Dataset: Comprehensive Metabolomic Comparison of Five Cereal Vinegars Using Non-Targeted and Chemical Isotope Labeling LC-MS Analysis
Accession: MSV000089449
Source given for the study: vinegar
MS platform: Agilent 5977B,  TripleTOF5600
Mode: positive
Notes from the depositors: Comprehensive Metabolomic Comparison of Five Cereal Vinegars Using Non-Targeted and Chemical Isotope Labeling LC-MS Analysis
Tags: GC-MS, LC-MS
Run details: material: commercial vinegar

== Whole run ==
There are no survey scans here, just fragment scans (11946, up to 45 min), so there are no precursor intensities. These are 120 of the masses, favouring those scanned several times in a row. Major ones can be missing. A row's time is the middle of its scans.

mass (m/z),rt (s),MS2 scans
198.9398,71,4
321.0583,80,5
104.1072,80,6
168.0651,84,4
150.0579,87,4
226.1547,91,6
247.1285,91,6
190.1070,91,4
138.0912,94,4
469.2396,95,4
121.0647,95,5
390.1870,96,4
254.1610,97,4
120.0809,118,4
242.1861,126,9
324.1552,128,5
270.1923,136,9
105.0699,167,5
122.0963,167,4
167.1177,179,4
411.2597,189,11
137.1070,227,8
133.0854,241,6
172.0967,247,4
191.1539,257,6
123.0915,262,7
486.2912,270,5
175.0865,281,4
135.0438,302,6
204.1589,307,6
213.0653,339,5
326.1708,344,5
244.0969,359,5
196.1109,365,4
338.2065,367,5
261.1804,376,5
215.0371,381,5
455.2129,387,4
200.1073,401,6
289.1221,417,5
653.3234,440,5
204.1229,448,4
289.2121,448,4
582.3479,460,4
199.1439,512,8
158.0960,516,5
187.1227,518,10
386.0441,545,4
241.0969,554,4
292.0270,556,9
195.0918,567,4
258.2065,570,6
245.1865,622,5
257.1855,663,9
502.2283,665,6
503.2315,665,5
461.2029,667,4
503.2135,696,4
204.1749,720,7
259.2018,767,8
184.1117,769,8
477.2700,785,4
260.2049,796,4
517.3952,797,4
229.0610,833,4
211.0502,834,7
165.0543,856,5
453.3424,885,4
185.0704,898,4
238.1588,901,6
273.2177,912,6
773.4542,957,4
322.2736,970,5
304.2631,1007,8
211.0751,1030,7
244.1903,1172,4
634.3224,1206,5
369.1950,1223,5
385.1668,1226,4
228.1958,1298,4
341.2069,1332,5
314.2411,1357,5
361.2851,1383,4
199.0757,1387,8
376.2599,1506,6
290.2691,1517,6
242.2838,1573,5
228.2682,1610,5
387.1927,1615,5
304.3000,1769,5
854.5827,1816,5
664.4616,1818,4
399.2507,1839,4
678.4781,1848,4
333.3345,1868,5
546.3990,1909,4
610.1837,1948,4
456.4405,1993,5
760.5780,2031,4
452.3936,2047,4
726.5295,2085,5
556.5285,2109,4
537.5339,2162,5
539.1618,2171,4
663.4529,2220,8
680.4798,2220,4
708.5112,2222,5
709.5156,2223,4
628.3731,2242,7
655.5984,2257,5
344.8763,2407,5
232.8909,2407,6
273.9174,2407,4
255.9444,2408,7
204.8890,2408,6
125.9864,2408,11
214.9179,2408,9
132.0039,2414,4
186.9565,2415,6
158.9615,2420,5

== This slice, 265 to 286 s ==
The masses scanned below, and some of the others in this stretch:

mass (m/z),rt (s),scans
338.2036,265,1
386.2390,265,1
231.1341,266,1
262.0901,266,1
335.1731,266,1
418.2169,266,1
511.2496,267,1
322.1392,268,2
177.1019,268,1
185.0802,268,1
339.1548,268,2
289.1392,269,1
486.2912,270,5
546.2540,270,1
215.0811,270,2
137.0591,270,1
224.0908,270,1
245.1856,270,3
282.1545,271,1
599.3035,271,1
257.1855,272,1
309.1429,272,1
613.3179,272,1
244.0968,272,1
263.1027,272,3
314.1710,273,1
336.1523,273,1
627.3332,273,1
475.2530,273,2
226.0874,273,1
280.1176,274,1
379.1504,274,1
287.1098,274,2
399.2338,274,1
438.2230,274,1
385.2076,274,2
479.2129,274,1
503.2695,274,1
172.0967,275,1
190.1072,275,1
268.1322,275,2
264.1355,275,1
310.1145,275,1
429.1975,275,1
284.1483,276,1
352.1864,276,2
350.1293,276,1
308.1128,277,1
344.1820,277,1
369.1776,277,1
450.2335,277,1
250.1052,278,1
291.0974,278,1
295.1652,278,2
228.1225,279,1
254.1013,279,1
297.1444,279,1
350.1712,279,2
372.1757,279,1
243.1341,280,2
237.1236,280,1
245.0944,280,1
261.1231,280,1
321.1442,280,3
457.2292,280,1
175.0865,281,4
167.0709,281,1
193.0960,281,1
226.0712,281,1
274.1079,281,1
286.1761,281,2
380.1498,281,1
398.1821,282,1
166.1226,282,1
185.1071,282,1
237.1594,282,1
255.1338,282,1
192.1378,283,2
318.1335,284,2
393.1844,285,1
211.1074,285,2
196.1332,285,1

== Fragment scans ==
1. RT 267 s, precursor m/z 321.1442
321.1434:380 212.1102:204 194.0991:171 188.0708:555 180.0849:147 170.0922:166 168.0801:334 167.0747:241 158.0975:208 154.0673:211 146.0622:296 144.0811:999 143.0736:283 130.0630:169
C16H21N2O5+; most likely C16H20N2O5 as [M+H]+. No structure assigned.
Peak assignments:
321.1434 = C16H21N2O5+ precursor
188.0708 = C11H10NO2+
168.0801 = C12H10N+
158.0975 = C11H12N+
144.0811 = C10H10N+
143.0736 = C10H9N+•

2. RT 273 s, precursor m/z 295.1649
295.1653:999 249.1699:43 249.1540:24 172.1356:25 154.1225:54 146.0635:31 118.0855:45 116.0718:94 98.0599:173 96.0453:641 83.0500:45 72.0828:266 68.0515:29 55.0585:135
Composition C15H23N2O4+; not identified further.
Peak assignments:
295.1653 = C15H23N2O4+ precursor
154.1225 = C9H16NO+
118.0855 = C5H12NO2+
116.0718 = C5H10NO2+
98.0599 = C5H8NO+
96.0453 = C5H6NO+
83.0500 = C5H7O+

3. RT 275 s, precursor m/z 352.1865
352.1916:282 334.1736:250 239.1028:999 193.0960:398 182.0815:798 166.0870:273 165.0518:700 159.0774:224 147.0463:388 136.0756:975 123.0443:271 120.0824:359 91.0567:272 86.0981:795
C17H26N3O5+; most likely C17H25N3O5 as [M+H]+. No structure assigned. Class: Polypeptides.
Peak assignments:
352.1916 = C17H26N3O5+ precursor
239.1028 = C11H15N2O4+
182.0815 = C9H12NO3+
166.0870 = C9H12NO2+
165.0518 = C4H9N2O5+
159.0774 = C6H11N2O3+
136.0756 = C8H10NO+
123.0443 = C7H7O2+
Candidates for C17H25N3O5 [M+H]+, with the chance of each:
51% Leu-Gly-Tyr, CC(C)CC(N)C(=O)NCC(=O)NC(Cc1ccc(O)cc1)C(=O)O
7% Ile-Gly-Tyr, CCC(C)C(N)C(=O)NCC(=O)NC(Cc1ccc(O)cc1)C(=O)O
4% Gly-Leu-Tyr, CC(C)CC(NC(=O)CN)C(=O)NC(Cc1ccc(O)cc1)C(=O)O
38% none of these

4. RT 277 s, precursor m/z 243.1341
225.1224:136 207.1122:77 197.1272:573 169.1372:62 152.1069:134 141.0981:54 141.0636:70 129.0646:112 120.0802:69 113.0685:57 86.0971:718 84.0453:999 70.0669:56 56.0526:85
C11H19N2O4+; most likely C11H18N2O4 as [M+H]+. No structure assigned.
Peak assignments:
225.1224 = C11H17N2O3+
207.1122 = C11H15N2O2+
152.1069 = C9H14NO+
120.0802 = C8H10N+
86.0971 = C5H12N+
84.0453 = C4H6NO+
Candidates for C11H18N2O4 [M+H]+, with the chance of each:
4% 3-(5-butan-2-yl-3,6-dioxopiperazin-2-yl)propanoic acid, CCC(C)C1NC(=O)C(CCC(=O)O)NC1=O
4% PyroglutamylIsoleucine, CCC(C)C(NC(=O)C1CCC(=O)N1)C(=O)O
4% Pyroglutamylleucine, CC(C)CC(NC(=O)C1CCC(=O)N1)C(=O)O
88% none of these

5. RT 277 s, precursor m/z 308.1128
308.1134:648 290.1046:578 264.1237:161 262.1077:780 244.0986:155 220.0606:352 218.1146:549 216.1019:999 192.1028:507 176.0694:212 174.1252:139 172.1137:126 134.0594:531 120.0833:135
C15H18NO6+; most likely C15H17NO6 as [M+H]+. No structure assigned.
Peak assignments:
308.1134 = C15H18NO6+ precursor
290.1046 = C15H16NO5+
264.1237 = C14H18NO4+
262.1077 = C14H16NO4+
244.0986 = C14H14NO3+
220.0606 = C11H10NO4+
216.1019 = C13H14NO2+
192.1028 = C11H14NO2+
172.1137 = C12H14N+
134.0594 = C8H8NO+

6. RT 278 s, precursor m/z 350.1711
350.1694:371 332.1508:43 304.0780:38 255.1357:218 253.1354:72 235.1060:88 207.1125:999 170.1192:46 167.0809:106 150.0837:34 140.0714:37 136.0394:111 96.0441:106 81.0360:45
Ranked ion formulas (unconfirmed): C17H24N3O5+, score 0.61. The first would be C17H23N3O5 as [M+H]+. Under C17H24N3O5+: assigned product ions: 255.1357 C12H19N2O4+, 253.1354 C16H17N2O+, 207.1125 C11H15N2O2+, 170.1192 C9H16NO2+, 167.0809 C8H11N2O2+, 136.0394 C7H6NO2+, 96.0441 C5H6NO+.

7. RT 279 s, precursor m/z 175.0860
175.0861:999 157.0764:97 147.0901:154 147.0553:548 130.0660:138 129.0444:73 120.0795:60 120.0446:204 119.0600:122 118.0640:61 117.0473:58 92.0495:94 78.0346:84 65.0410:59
C10H11N2O+; most likely C10H10N2O as [M+H]+. No structure assigned.
Peak assignments:
175.0861 = C10H11N2O+ precursor
157.0764 = C10H9N2+
147.0553 = C8H7N2O+
130.0660 = C9H8N+
129.0444 = C8H5N2+
120.0446 = C7H6NO+
119.0600 = C7H7N2+
92.0495 = C6H6N+
78.0346 = C5H4N+

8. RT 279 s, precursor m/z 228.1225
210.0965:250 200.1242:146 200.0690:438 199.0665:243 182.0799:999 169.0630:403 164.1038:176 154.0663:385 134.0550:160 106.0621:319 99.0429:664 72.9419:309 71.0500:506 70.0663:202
C11H18NO4+; most likely C11H17NO4 as [M+H]+. No structure assigned.

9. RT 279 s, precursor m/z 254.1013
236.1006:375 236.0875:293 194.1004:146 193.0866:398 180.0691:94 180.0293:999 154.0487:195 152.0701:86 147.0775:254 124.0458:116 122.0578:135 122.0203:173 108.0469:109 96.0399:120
C12H16NO5+; most likely C12H15NO5 as [M+H]+. No structure assigned.
Peak assignments:
193.0866 = C11H13O3+
180.0293 = C8H6NO4+
152.0701 = C8H10NO2+
Candidates for C12H15NO5 [M+H]+, with the chance of each:
10% CCOCC1COc2cc(C(=O)O)c(N)cc2O1
8% diethyl 5-formyl-3-methyl-1H-pyrrole-2,4-dicarboxylate, CCOC(=O)c1[nH]c(C=O)c(C(=O)OCC)c1C
82% none of these

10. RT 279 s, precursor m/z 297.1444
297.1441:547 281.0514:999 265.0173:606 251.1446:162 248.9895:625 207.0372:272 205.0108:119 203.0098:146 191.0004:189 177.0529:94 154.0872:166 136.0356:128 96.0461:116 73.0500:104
Fragments with one fitting formula: 154.0872 C8H12NO2+.

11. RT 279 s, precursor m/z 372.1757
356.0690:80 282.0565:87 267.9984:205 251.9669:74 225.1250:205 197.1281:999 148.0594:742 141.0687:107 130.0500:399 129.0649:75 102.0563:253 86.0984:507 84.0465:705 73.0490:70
Composition C16H26N3O7+; not identified further. A better scan would help confirm this.

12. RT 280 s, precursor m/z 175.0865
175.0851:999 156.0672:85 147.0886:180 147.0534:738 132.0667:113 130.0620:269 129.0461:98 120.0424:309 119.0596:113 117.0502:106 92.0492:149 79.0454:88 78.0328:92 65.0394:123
Neutral losses: C2H6O to 129.0461. Fragments with one fitting formula: 132.0667 C5H10NO3+, 92.0492 C6H6N+, 65.0394 C5H5+.

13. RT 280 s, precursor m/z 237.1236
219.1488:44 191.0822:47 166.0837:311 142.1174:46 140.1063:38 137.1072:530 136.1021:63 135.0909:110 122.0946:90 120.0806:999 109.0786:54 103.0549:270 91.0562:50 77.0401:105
C12H17N2O3+; most likely C12H16N2O3 as [M+H]+. No structure assigned.
Peak assignments:
191.0822 = C10H11N2O2+
137.1072 = C8H13N2+
135.0909 = C8H11N2+
120.0806 = C8H10N+
103.0549 = C8H7+
Candidates for C12H16N2O3 [M+H]+, with the chance of each:
19% beta-Ala-Phe, NCCC(=O)NC(Cc1ccccc1)C(=O)O
16% 2-(ethylcarbamoylamino)-3-phenylpropanoic acid, CCNC(=O)NC(Cc1ccccc1)C(=O)O
6% Ala-phe, CC(N)C(=O)NC(Cc1ccccc1)C(=O)O
3% 2-[[2-(methylamino)acetyl]amino]-3-phenylpropanoic acid, CNCC(=O)NC(Cc1ccccc1)C(=O)O (in silico)
56% none of these

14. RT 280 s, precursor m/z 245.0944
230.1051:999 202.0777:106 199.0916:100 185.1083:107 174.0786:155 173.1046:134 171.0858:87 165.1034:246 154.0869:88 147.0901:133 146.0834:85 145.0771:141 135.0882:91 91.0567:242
Tentative composition C10H17N2O3S+. A better scan would help confirm this.
Peak assignments:
199.0916 = C9H15N2OS+
174.0786 = C10H10N2O+•
165.1034 = C9H13N2O+
154.0869 = C8H12NO2+
145.0771 = C9H9N2+
91.0567 = C4H11S+
Candidates for C10H16N2O3S [M+H]+, with the chance of each:
10% Cyclo(L-Pro-OMet), C[S+]([O-])CCC1NC(=O)C2CCCN2C1=O
90% none of these

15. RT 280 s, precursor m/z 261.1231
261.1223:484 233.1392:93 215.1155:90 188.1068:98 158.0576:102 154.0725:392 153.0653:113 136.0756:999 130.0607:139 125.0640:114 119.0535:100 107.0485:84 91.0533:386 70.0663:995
Tentative composition C14H17N2O3+. A better scan would help confirm this.
Peak assignments:
261.1223 = C14H17N2O3+ precursor
188.1068 = C12H14NO+
153.0653 = C7H9N2O2+
136.0756 = C8H10NO+
107.0485 = C7H7O+
70.0663 = C4H8N+

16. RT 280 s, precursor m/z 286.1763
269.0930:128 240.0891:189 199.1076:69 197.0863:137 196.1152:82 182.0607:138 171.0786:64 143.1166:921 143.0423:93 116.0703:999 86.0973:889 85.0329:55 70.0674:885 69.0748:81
Composition C13H24N3O4+; not identified further. A better scan would help confirm this.

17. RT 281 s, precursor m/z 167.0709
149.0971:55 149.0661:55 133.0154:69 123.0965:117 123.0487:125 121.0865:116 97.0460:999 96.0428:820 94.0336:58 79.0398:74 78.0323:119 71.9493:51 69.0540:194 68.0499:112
Unassigned.

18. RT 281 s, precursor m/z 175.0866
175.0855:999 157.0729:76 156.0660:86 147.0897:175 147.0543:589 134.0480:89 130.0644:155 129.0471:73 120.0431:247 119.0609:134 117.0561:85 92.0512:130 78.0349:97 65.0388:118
Tentative composition C10H11N2O+. This spectrum alone may not be enough to confirm it.

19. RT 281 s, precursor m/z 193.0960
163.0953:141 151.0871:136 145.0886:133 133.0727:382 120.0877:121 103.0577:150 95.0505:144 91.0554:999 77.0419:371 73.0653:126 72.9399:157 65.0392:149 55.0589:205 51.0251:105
Tentative composition C10H13N2O2+.

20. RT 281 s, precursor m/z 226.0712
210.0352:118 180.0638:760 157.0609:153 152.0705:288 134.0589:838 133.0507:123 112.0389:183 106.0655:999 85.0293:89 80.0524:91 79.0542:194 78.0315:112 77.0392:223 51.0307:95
C10H12NO5+; most likely C10H11NO5 as [M+H]+. No structure assigned.
Peak assignments:
152.0705 = C8H10NO2+
133.0507 = C5H9O4+
112.0389 = C5H6NO2+
106.0655 = C7H8N+
85.0293 = C4H5O2+
79.0542 = C6H7+
77.0392 = C6H5+

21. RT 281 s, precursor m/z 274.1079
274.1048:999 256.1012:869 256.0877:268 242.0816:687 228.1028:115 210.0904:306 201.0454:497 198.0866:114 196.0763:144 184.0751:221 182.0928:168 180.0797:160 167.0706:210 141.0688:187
Neutral losses: CH4O to 242.0816, CH2O2 to 228.1028.

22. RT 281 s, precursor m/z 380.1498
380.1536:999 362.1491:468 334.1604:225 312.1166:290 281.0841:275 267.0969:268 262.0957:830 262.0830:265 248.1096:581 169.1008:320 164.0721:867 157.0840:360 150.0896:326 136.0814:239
Neutral losses: C5H8O4 to 248.1096.

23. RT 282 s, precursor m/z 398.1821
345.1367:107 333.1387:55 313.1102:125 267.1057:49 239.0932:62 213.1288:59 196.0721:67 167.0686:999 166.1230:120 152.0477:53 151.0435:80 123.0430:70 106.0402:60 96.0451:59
Tentative composition C20H24N5O4+.
Peak assignments:
345.1367 = C20H17N4O2+
313.1102 = C19H13N4O+
239.0932 = C13H11N4O+
213.1288 = C15H17O+
196.0721 = C8H10N3O3+
167.0686 = C7H9N3O2+•
166.1230 = C10H16NO+
106.0402 = C5H4N3+
96.0451 = C5H6NO+

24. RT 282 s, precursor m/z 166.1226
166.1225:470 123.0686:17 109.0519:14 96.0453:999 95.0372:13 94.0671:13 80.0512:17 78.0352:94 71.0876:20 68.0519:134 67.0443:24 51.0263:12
Composition C10H16NO+; not identified further.
Peak assignments:
166.1225 = C10H16NO+ precursor
96.0453 = C5H6NO+

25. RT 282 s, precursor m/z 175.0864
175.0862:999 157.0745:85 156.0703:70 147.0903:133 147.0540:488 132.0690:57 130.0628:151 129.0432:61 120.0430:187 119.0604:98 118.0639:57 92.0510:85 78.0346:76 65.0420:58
Fragments with one fitting formula: 119.0604 C7H7N2+, 78.0346 C5H4N+.

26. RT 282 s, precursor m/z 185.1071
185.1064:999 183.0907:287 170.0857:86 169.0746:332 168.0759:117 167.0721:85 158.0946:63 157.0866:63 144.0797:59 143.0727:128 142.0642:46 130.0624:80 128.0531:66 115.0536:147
Composition C12H13N2+; not identified further. Another ion of the same compound would help confirm this.

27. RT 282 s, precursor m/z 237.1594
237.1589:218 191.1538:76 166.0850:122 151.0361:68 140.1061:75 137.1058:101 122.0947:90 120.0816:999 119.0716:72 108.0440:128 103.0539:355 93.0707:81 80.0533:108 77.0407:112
C13H21N2O2+; most likely C13H20N2O2 as [M+H]+. No structure assigned.
Peak assignments:
237.1589 = C13H21N2O2+ precursor
191.1538 = C12H19N2+
120.0816 = C8H10N+
108.0440 = C6H6NO+
103.0539 = C8H7+
93.0707 = C7H9+

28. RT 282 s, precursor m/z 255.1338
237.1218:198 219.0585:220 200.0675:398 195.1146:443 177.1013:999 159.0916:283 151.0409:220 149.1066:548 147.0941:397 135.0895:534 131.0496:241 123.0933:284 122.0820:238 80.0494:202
Composition C12H19N2O4+; not identified further. Another ion of the same compound would help confirm this.

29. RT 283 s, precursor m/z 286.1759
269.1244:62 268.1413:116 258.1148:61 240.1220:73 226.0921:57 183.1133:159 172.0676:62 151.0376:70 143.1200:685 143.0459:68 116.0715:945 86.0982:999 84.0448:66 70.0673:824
Composition C13H24N3O4+; not identified further. A better scan would help confirm this. Much of the strong signal is not assigned to this ion.

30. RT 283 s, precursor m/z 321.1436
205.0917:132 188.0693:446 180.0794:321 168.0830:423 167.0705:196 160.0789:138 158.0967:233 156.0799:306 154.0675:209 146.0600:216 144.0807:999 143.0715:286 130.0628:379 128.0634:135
C16H21N2O5+; most likely C16H20N2O5 as [M+H]+. No structure assigned.
Peak assignments:
180.0794 = C10H12O3+•
167.0705 = C9H11O3+
158.0967 = C11H12N+
146.0600 = C9H8NO+
144.0807 = C10H10N+
143.0715 = C7H11O3+
128.0634 = C10H8+•

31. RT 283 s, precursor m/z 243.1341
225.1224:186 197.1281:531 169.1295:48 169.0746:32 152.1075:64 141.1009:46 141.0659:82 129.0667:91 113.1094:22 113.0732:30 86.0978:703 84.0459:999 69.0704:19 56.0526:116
Tentative composition C11H19N2O4+. Another ion of the same compound would help confirm this.

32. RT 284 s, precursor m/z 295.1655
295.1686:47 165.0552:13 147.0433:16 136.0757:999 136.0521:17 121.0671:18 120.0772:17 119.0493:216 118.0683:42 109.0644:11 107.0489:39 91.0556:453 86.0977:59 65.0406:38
H-Tyr-Leu-OH, CC(C)CC(NC(=O)C(N)Cc1ccc(O)cc1)C(=O)O or a close isomer (C15H22N2O4, [M+H]+).
Peak assignments:
295.1686 = C15H23N2O4+ precursor
136.0757 = C8H10NO+
119.0493 = C8H7O+
91.0556 = C7H7+
86.0977 = C5H12N+
Candidates for C15H22N2O4 [M+H]+, with the chance of each:
22% H-Tyr-Leu-OH, CC(C)CC(NC(=O)C(N)Cc1ccc(O)cc1)C(=O)O
9% H-Tyr-Ile-OH, CCC(C)C(NC(=O)C(N)Cc1ccc(O)cc1)C(=O)O
69% none of these

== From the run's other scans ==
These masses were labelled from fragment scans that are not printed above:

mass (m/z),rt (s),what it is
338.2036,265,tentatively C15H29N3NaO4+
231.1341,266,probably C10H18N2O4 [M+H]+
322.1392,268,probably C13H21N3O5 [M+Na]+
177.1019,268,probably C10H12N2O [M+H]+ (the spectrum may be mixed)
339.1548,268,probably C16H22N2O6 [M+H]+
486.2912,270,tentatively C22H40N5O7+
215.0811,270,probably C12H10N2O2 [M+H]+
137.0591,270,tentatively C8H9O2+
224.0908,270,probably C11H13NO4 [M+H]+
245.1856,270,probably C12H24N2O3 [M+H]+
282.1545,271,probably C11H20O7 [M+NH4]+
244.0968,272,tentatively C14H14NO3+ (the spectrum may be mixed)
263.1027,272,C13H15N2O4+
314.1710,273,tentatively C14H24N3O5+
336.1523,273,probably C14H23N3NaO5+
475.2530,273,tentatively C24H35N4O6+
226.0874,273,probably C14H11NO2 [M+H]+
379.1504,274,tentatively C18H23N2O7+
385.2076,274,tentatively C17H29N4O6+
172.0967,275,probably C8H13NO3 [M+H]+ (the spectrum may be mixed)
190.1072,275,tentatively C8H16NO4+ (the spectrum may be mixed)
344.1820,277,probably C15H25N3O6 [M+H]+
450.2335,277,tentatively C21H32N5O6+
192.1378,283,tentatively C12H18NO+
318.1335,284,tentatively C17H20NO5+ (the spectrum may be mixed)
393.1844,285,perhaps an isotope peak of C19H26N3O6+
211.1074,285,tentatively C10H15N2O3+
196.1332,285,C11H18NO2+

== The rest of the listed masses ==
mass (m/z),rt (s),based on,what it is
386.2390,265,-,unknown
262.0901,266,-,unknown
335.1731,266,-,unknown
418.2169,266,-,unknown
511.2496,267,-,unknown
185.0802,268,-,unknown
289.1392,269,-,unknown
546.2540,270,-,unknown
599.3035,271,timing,probably [2M+H]+ of the molecule that gives 322.1392 (C13H21N3O5)
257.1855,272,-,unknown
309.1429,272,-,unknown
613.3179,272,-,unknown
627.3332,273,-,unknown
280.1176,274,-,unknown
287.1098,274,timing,probably [M+Na]+ of the molecule that gives 282.1545 (C11H20O7)
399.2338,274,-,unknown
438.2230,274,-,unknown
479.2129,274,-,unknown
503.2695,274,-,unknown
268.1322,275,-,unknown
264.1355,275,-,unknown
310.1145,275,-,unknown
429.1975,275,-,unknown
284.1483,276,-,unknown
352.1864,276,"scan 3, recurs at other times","probably C17H25N3O5 [M+H]+ (perhaps background, or a peak's tail)"
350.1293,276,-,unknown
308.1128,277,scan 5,probably C15H17NO6 [M+H]+
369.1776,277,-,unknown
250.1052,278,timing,probably [M+Na]+ of the molecule that gives 228.1225 (C11H17NO4)
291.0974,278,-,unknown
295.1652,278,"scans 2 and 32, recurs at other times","H-Tyr-Leu-OH or an isomer, C15H22N2O4 [M+H]+ (perhaps background, or a peak's tail)"
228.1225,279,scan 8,probably C11H17NO4 [M+H]+
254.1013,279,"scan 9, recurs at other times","probably C12H15NO5 [M+H]+ (perhaps background, or a peak's tail)"
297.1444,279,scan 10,unknown
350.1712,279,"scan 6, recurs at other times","unknown (perhaps background, or a peak's tail)"
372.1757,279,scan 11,probably C16H26N3O7+
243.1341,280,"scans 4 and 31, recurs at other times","probably C11H18N2O4 [M+H]+ (perhaps background, or a peak's tail)"
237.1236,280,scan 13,probably C12H16N2O3 [M+H]+
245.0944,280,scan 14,tentatively C10H17N2O3S+
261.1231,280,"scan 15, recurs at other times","tentatively C14H17N2O3+ (perhaps background, or a peak's tail)"
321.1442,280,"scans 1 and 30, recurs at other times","probably C16H20N2O5 [M+H]+ (perhaps background, or a peak's tail)"
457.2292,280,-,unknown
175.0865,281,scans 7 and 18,probably C10H10N2O [M+H]+
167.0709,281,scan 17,unknown
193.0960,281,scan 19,tentatively C10H13N2O2+
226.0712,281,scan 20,probably C10H11NO5 [M+H]+
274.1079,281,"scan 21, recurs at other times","unknown (perhaps background, or a peak's tail)"
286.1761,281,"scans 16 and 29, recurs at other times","probably C13H24N3O4+ (perhaps background, or a peak's tail)"
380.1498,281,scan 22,unknown
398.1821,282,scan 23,tentatively C20H24N5O4+
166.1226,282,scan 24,C10H16NO+
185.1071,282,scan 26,probably C12H13N2+
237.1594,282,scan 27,probably C13H20N2O2 [M+H]+
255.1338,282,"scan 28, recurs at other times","probably C12H19N2O4+ (perhaps background, or a peak's tail)"

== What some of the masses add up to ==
- At 268 s, 2 masses probably come from one molecule, C13H21N3O5: 322.1392 [M+Na]+ and 599.3035 [2M+H]+.
- At 271 s, 2 masses probably come from one molecule, C11H20O7: 282.1545 [M+NH4]+ and 287.1098 [M+Na]+.
- At 279 s, 2 masses probably come from one molecule, C11H17NO4: 228.1225 [M+H]+ and 250.1052 [M+Na]+.